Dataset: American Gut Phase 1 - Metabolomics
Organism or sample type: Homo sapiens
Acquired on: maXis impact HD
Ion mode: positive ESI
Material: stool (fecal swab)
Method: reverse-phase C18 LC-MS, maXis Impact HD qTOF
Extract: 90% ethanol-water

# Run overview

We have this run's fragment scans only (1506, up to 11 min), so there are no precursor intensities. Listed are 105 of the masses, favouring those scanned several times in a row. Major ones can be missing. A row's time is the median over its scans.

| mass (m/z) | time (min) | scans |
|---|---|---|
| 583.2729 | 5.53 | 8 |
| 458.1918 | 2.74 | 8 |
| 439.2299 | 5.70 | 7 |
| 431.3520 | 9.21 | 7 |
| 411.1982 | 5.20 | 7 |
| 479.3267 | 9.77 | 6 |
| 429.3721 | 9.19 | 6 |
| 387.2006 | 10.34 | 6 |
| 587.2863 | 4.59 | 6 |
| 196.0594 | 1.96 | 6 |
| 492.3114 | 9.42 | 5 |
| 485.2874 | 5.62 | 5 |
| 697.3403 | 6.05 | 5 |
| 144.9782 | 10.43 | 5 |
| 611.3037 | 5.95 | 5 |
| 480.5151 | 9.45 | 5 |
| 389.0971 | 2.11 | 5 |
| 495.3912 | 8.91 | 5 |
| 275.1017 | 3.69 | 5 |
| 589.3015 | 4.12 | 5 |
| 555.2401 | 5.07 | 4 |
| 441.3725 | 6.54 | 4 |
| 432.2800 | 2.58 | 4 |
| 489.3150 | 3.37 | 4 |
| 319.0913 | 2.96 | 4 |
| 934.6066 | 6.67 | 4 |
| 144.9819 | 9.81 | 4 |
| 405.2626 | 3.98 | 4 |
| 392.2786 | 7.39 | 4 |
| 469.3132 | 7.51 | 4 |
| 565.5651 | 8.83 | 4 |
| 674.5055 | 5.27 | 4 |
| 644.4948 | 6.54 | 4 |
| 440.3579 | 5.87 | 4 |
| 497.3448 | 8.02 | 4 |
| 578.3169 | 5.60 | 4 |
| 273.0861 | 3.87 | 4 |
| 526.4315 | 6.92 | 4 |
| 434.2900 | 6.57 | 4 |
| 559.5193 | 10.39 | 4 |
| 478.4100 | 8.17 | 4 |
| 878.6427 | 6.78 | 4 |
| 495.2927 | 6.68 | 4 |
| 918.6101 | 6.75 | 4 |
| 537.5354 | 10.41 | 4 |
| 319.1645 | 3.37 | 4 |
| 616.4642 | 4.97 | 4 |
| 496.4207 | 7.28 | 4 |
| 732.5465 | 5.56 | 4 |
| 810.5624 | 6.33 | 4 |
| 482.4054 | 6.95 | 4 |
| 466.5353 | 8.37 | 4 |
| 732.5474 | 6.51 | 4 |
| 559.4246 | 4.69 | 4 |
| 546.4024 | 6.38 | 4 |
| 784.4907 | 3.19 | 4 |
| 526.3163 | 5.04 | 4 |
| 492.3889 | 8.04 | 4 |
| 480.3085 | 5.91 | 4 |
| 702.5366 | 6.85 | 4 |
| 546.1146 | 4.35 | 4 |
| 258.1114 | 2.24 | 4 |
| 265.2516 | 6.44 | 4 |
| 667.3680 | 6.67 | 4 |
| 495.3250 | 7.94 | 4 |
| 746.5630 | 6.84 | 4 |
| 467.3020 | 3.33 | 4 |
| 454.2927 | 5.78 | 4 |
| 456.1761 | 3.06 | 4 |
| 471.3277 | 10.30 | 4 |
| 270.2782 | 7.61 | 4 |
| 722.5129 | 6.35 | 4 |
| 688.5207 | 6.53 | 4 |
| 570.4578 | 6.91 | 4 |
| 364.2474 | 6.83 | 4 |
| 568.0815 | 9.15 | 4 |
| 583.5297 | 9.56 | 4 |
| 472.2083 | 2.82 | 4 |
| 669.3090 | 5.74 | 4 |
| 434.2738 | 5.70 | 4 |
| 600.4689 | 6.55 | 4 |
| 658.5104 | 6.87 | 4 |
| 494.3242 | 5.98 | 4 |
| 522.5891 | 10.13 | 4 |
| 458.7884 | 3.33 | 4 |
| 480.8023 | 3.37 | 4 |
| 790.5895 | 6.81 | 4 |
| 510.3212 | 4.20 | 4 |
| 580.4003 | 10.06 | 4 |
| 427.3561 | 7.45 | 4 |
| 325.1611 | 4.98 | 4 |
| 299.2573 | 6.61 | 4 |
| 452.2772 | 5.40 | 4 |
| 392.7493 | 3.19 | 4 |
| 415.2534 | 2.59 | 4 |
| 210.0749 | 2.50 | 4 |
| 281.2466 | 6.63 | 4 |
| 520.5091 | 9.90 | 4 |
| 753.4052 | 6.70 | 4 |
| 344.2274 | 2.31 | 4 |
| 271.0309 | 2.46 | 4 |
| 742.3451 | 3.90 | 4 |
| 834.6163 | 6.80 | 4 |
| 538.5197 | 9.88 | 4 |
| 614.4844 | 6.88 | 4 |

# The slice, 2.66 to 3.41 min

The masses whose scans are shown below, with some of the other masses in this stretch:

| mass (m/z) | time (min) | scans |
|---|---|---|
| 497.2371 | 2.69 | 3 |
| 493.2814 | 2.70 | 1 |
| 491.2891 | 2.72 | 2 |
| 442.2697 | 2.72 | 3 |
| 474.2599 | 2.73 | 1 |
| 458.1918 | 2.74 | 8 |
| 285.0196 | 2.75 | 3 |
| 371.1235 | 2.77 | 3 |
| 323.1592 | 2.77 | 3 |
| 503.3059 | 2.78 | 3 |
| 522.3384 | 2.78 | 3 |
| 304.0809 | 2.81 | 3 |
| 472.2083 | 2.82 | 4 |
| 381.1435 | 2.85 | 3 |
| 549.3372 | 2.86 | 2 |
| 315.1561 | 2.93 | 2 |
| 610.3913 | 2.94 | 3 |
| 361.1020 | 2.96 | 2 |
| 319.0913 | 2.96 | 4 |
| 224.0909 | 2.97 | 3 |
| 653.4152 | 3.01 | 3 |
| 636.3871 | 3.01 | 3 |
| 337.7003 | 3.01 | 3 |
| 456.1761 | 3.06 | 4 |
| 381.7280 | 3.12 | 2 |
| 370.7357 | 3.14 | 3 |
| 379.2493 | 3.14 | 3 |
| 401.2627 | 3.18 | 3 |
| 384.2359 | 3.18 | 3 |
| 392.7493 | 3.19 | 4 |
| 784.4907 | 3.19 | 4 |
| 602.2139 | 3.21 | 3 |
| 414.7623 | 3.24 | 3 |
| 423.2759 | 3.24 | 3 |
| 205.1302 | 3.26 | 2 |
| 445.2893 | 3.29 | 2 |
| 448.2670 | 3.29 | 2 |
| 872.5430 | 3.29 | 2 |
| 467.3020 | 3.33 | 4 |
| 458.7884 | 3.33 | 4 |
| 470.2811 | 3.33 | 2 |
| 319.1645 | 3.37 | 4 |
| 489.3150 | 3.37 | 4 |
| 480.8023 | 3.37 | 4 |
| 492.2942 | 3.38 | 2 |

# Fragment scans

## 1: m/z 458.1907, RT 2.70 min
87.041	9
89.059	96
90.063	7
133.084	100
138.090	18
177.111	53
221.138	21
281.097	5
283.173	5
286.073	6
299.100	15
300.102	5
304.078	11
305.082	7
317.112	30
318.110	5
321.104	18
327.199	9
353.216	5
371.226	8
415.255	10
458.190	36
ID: Tentative composition C23H28N3O7+. This scan alone may not settle the call. Confidence 0.81.
Peak formulas, by exact mass:
- 458.190 = C23H28N3O7+ precursor
- 318.110 = C20H16NO3+
- 317.112 = C16H17N2O5+
- 299.100 = C13H17NO7+•
- 281.097 = C21H13O+
- 221.138 = C10H21O5+
- 138.090 = C8H12NO+
- 89.059 = C4H9O2+

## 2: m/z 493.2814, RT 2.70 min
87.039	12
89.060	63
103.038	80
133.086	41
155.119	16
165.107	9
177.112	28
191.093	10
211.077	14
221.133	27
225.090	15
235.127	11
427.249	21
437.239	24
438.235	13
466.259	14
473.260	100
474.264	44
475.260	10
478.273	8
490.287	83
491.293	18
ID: C28H37N4O4+; most likely C28H36N4O4 as [M+H]+. No structure assigned. This scan alone may not settle the call. Confidence 0.82.
Structure candidates for C28H36N4O4 [M+H]+, most likely first:
- O=C1C2c3cc(ccc3OC2c2ccc(O)cc2)C2CC(O)=NCCCN1CCCCNCCCN2 0.22
- O=C1CC2NCCCNCCCCN(CCCN1)C(=O)C=Cc1ccc(O)c(c1)Oc1ccc2cc1 0.12
- O=C1CC2NCCCNCCCCN(CCCN1)C(=O)C1c3c(cccc32)OC1c1ccc(O)cc1 0.12
- not listed 0.54
Peak formulas, by exact mass:
- 466.259 = C26H34N4O4+•
- 427.249 = C27H31N4O+
- 225.090 = C15H13O2+
- 221.133 = C17H17+
- 191.093 = C9H11N4O+

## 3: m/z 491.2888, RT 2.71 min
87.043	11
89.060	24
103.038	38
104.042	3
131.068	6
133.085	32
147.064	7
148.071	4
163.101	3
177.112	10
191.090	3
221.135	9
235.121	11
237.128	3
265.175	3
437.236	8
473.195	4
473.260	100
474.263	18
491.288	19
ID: Tentative composition C28H44O5P+. This spectrum alone may not be enough to confirm it.

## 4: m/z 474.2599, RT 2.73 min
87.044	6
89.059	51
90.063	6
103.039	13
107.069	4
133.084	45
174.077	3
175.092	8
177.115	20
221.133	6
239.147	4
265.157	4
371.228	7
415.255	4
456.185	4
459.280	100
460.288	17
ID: By mass alone: 103.039 C4H7O3+, 89.059 C4H9O2+, 87.044 C4H7O2+.

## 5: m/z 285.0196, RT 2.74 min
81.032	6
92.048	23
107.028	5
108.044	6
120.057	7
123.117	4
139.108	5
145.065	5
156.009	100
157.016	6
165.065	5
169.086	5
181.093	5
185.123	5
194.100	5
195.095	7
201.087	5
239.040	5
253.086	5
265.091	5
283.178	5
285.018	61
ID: Tentatively Sulfachloropyridazine, Nc1ccc(S(=O)(=O)Nc2ccc(Cl)nn2)cc1 (C10H9ClN4O2S, [M+H]+). Confidence 0.57. Likely class: Benzene and substituted derivatives.
Structure candidates for C10H9ClN4O2S [M+H]+, most likely first:
- Sulfachloropyridazine, Nc1ccc(S(=O)(=O)Nc2ccc(Cl)nn2)cc1 0.57
- Sulfaclozine, Nc1ccc(S(=O)(=O)Nc2cncc(Cl)n2)cc1 0.27
- not listed 0.16
Peak formulas, by exact mass:
- 285.018 = C10H10ClN4O2S+ precursor
- 165.065 = C8H9N2O2+
- 157.016 = C6H6ClN2O+
- 108.044 = C6H6NO+

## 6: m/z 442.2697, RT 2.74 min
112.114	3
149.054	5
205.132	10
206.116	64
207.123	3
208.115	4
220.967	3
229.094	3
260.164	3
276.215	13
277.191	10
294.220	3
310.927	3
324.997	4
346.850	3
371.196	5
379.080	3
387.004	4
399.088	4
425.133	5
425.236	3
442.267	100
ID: Tentative composition C25H36N3O4+. Confidence 0.70.
Peak formulas, by exact mass:
- 442.267 = C25H36N3O4+ precursor
- 371.196 = C21H27N2O4+ loss of C4H9N
- 294.220 = C21H28N+
- 277.191 = C16H25N2O2+
- 260.164 = C16H22NO2+
- 206.116 = C12H16NO2+
- 205.132 = C12H17N2O+

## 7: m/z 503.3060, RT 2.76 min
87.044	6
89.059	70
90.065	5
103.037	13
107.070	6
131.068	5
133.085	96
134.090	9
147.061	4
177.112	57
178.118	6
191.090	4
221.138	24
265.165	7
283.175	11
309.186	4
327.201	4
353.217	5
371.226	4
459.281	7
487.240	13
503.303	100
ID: C22H46O12, [M+H]+: undecaethylene glycol or an isomer (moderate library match). C(O)COCCOCCOCCOCCOCCOCCOCCOCCOCCOCCO. (Organic oxygen compounds > Organooxygen compounds).
Peak formulas, by exact mass:
- 503.303 = C22H47O12+ precursor
- 459.281 = C20H43O11+ loss of C2H4O
- 327.201 = C14H31O8+
- 283.175 = C12H27O7+
- 265.165 = C12H25O6+
- 221.138 = C10H21O5+
- 177.112 = C8H17O4+
- 133.085 = C6H13O3+
- 107.070 = C4H11O3+
- 89.059 = C4H9O2+
- 87.044 = C4H7O2+

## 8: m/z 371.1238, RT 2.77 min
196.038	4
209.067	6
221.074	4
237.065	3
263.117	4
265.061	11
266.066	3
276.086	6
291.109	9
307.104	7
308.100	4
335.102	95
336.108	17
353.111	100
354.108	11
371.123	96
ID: The ion is C19H19N2O6+. Confidence 0.95.
Peak formulas, by exact mass:
- 371.123 = C19H19N2O6+ precursor
- 353.111 = C19H17N2O5+ loss of H2O
- 335.102 = C19H15N2O4+ loss of 2 H2O
- 276.086 = C14H14NO5+ loss of C5H5NO
- 265.061 = C15H9N2O3+
- 263.117 = C17H15N2O+

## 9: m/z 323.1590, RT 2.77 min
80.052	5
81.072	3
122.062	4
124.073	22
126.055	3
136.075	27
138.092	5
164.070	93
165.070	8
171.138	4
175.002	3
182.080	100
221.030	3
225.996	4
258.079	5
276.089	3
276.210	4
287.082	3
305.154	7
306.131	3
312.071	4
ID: Tentative composition C16H23N2O5+. Confidence 0.51.
Peak formulas, by exact mass:
- 182.080 = C9H12NO3+
- 171.138 = C10H19O2+
- 164.070 = C9H10NO2+
- 138.092 = C8H12NO+
- 136.075 = C8H10NO+

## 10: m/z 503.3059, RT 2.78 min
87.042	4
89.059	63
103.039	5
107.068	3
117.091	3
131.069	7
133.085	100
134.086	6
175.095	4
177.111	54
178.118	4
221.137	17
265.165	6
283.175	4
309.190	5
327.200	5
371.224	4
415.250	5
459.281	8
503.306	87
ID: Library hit: undecaethylene glycol; C22H46O12; [M+H]+; OCCOCCOCCOCCOCCOCCOCCOCCOCCOCCOCCO.
Peak formulas, by exact mass:
- 503.306 = C22H47O12+ precursor
- 459.281 = C20H43O11+ loss of C2H4O
- 327.200 = C14H31O8+
- 283.175 = C12H27O7+
- 265.165 = C12H25O6+
- 221.137 = C10H21O5+
- 177.111 = C8H17O4+
- 175.095 = C8H15O4+
- 133.085 = C6H13O3+
- 131.069 = C6H11O3+
- 117.091 = C6H13O2+
- 89.059 = C4H9O2+

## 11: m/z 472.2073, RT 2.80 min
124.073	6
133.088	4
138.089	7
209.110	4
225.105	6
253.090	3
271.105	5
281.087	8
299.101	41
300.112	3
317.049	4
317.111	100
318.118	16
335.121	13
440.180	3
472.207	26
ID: Tentative composition C24H30N3O7+. Confidence 0.51.
Peak formulas, by exact mass:
- 472.207 = C24H30N3O7+ precursor
- 318.118 = C16H18N2O5+•
- 317.111 = C16H17N2O5+
- 299.101 = C16H15N2O4+

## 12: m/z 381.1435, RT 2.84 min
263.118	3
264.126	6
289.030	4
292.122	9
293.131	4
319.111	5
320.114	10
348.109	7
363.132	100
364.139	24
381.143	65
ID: Tentative composition C21H21N2O5+. Confidence 0.58.
Peak formulas, by exact mass:
- 381.143 = C21H21N2O5+ precursor
- 363.132 = C21H19N2O4+ loss of H2O

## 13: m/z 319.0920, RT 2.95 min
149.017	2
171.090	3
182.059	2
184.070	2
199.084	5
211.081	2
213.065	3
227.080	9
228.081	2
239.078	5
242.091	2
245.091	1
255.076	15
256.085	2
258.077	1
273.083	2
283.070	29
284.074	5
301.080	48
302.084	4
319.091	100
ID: C15H15N2O6+; most likely C15H14N2O6 as [M+H]+. No structure assigned. Confidence 0.97.
Peak formulas, by exact mass:
- 319.091 = C15H15N2O6+ precursor
- 301.080 = C15H13N2O5+ loss of H2O
- 283.070 = C15H11N2O4+ loss of 2 H2O
- 255.076 = C14H11N2O3+ loss of CH2O2 + H2O
- 239.078 = C11H13NO5+•
- 227.080 = C13H11N2O2+ loss of C2H4O4
- 213.065 = C12H9N2O2+

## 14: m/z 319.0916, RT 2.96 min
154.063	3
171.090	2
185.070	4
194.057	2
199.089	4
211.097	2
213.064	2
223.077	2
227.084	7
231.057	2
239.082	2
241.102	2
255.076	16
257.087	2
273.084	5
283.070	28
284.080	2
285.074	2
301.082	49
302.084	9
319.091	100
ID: C15H15N2O6+; most likely C15H14N2O6 as [M+H]+. No structure assigned. Confidence 0.95.
Peak formulas, by exact mass:
- 319.091 = C15H15N2O6+ precursor
- 301.082 = C15H13N2O5+ loss of H2O
- 283.070 = C15H11N2O4+ loss of 2 H2O
- 255.076 = C14H11N2O3+ loss of CH2O2 + H2O
- 239.082 = C14H11N2O2+ loss of CH4O4
- 213.064 = C12H9N2O2+
- 185.070 = C11H9N2O+

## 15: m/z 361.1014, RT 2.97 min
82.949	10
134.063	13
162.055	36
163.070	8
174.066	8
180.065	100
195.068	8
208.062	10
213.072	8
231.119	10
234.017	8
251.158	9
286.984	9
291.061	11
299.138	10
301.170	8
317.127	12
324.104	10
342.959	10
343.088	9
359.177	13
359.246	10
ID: C17H17N2O7+; most likely C17H16N2O7 as [M+H]+. No structure assigned. This scan alone may not settle the call. Confidence 0.84.
Peak formulas, by exact mass:
- 291.061 = C13H11N2O6+ loss of C4H6O
- 180.065 = C9H10NO3+
- 162.055 = C9H8NO2+

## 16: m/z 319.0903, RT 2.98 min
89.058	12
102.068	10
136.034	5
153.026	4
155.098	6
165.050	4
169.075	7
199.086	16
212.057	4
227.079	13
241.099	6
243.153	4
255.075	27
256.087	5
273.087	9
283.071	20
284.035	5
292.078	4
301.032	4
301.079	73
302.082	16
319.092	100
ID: Tentative composition C13H14F3N2O4+. Confidence 0.58.
Structure candidates for C13H13F3N2O4 [M+H]+, most likely first:
- O=C(O)C1CCN(c2ccc(C(F)(F)F)cc2[N+](=O)[O-])CC1 0.38
- O=C(O)c1cc(C(F)(F)F)cnc1N1CCCC(C(=O)O)C1 0.04
- not listed 0.58
Peak formulas, by exact mass:
- 319.092 = C13H14F3N2O4+ precursor
- 301.079 = C13H12F3N2O3+ loss of H2O
- 292.078 = C12H13F3NO4+ loss of HCN
- 255.075 = C12H10F3N2O+ loss of CH2O2 + H2O
- 241.099 = C11H14FN2O3+ loss of C2F2O
- 227.079 = C11H10F3N2+ loss of C2H4O4
- 199.086 = C12H11N2O+
- 169.075 = C11H9N2+
- 165.050 = C10H7F2+

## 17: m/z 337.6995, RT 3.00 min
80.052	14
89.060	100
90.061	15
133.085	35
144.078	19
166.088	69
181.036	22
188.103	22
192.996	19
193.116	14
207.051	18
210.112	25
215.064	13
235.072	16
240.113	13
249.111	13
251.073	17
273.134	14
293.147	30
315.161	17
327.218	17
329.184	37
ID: By mass alone: 89.060 C4H9O2+.

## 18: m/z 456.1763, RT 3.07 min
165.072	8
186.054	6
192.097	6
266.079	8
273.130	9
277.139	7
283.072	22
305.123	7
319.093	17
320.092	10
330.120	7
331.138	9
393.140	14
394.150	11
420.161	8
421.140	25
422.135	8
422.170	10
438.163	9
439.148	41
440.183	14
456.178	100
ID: C23H26N3O7+; most likely C23H25N3O7 as [M+H]+. No structure assigned. Confidence 0.80.
Structure candidates for C23H25N3O7 [M+H]+, most likely first:
- CN(C)c1ccc(O)c2c(O)c3c(cc12)CC1C(N(C)C)C(=O)C(C(N)=O)=C(O)C1(O)C3=O 0.20
- not listed 0.80
Peak formulas, by exact mass:
- 456.178 = C23H26N3O7+ precursor
- 439.148 = C23H23N2O7+ loss of NH3
- 438.163 = C23H24N3O6+ loss of H2O
- 422.135 = C22H20N3O6+
- 421.140 = C23H21N2O6+ loss of H2O + NH3
- 394.150 = C22H22N2O5+•
- 331.138 = C13H21N3O7+•
- 330.120 = C17H18N2O5+•
- 320.092 = C19H14NO4+
- 319.093 = C15H15N2O6+
- 305.123 = C16H19NO5+•
- 283.072 = C15H11N2O4+
- 273.130 = C11H19N3O5+•
- 266.079 = C13H14O6+•
- 192.097 = C6H14N3O4+
- 186.054 = C11H8NO2+

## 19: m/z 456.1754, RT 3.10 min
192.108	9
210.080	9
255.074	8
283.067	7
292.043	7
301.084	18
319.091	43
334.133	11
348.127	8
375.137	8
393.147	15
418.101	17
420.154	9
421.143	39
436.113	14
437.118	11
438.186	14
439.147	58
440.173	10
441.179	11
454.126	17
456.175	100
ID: Tentative composition C23H26N3O7+.

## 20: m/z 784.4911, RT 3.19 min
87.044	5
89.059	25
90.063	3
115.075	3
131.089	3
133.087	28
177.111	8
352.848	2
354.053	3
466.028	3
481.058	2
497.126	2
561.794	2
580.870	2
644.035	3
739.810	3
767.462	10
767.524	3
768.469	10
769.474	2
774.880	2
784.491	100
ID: Best structure, with high confidence: HO-PEG17-OH, OCCOCCOCCOCCOCCOCCOCCOCCOCCOCCOCCOCCOCCOCCOCCOCCOCCO (C34H70O18, [M+NH4]+). Confidence 1.00.
Structure candidates for C34H70O18 [M+NH4]+, most likely first:
- HO-PEG17-OH, OCCOCCOCCOCCOCCOCCOCCOCCOCCOCCOCCOCCOCCOCCOCCOCCOCCO 1.00
- not listed 0.00
Peak formulas, by exact mass:
- 784.491 = C34H74NO18+ precursor
- 767.462 = C34H71O18+ loss of NH3
- 133.087 = C6H13O3+
- 115.075 = C6H11O2+
- 89.059 = C4H9O2+
- 87.044 = C4H7O2+

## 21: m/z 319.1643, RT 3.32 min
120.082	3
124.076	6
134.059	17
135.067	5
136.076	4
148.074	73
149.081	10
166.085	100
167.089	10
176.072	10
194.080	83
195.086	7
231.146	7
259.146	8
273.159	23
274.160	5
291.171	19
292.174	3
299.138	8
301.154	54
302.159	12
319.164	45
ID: C17H23N2O4+; most likely C17H22N2O4 as [M+H]+. No structure assigned. Confidence 0.96.
Peak formulas, by exact mass:
- 301.154 = C17H21N2O3+ loss of H2O
- 291.171 = C16H23N2O3+ loss of CO
- 273.159 = C16H21N2O2+ loss of CH2O2
- 194.080 = C10H12NO3+
- 166.085 = C9H12NO2+
- 149.081 = C6H13O4+
- 124.076 = C7H10NO+

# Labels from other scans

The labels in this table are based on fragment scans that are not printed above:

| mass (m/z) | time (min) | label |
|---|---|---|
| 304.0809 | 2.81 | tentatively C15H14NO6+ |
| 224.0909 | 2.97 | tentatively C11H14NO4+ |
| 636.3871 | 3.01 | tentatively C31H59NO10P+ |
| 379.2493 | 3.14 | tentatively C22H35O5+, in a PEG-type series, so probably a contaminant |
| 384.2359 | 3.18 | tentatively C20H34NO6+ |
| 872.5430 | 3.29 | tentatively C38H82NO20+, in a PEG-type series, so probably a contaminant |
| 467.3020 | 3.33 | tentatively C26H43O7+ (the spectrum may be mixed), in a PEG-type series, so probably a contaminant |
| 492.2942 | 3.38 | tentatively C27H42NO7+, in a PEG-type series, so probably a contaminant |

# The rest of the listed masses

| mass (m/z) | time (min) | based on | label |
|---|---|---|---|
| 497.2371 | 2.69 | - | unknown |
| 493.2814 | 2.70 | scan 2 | probably C28H36N4O4 [M+H]+ |
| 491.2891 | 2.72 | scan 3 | tentatively C28H44O5P+ |
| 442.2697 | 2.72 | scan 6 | tentatively C25H36N3O4+ |
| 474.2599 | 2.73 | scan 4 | unknown |
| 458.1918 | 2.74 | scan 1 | tentatively C23H28N3O7+ |
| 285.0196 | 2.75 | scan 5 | tentatively Sulfachloropyridazine, C10H9ClN4O2S [M+H]+, often an added standard |
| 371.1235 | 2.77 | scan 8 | C19H19N2O6+ |
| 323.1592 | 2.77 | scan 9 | tentatively C16H23N2O5+ |
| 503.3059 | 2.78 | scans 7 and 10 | putatively undecaethylene glycol, C22H46O12 [M+H]+, usually a lab contaminant |
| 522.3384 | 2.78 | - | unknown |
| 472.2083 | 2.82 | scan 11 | tentatively C24H30N3O7+ |
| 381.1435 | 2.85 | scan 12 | tentatively C21H21N2O5+ |
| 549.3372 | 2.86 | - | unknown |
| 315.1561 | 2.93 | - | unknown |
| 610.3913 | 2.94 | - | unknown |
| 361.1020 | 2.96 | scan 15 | probably C17H16N2O7 [M+H]+ |
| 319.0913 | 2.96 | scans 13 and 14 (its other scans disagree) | probably C15H14N2O6 [M+H]+ |
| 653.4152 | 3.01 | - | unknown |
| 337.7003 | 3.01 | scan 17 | unknown |
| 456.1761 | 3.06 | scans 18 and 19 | probably C23H25N3O7 [M+H]+ |
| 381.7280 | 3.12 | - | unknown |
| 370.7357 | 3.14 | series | likely an ethoxylated polymer, one of a series with steps of C2H4O |
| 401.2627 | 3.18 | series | likely an ethoxylated polymer, one of a series with steps of C2H4O |
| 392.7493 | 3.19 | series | likely an ethoxylated polymer, one of a series with steps of C2H4O |
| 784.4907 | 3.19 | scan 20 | HO-PEG17-OH, C34H70O18 [M+NH4]+, usually a lab contaminant |
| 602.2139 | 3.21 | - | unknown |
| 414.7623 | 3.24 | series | likely an ethoxylated polymer, one of a series with steps of C2H4O |
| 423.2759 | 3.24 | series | likely an ethoxylated polymer, one of a series with steps of C2H4O |
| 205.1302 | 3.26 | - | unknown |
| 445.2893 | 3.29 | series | likely an ethoxylated polymer, one of a series with steps of C2H4O |
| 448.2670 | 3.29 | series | likely an ethoxylated polymer, one of a series with steps of C2H4O |
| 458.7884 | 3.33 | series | likely an ethoxylated polymer, one of a series with steps of C2H4O |
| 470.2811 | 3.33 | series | likely an ethoxylated polymer, one of a series with steps of C2H4O |
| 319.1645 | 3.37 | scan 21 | probably C17H22N2O4 [M+H]+ |
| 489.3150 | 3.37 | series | likely an ethoxylated polymer, one of a series with steps of C2H4O |
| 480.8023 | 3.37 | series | likely an ethoxylated polymer, one of a series with steps of C2H4O |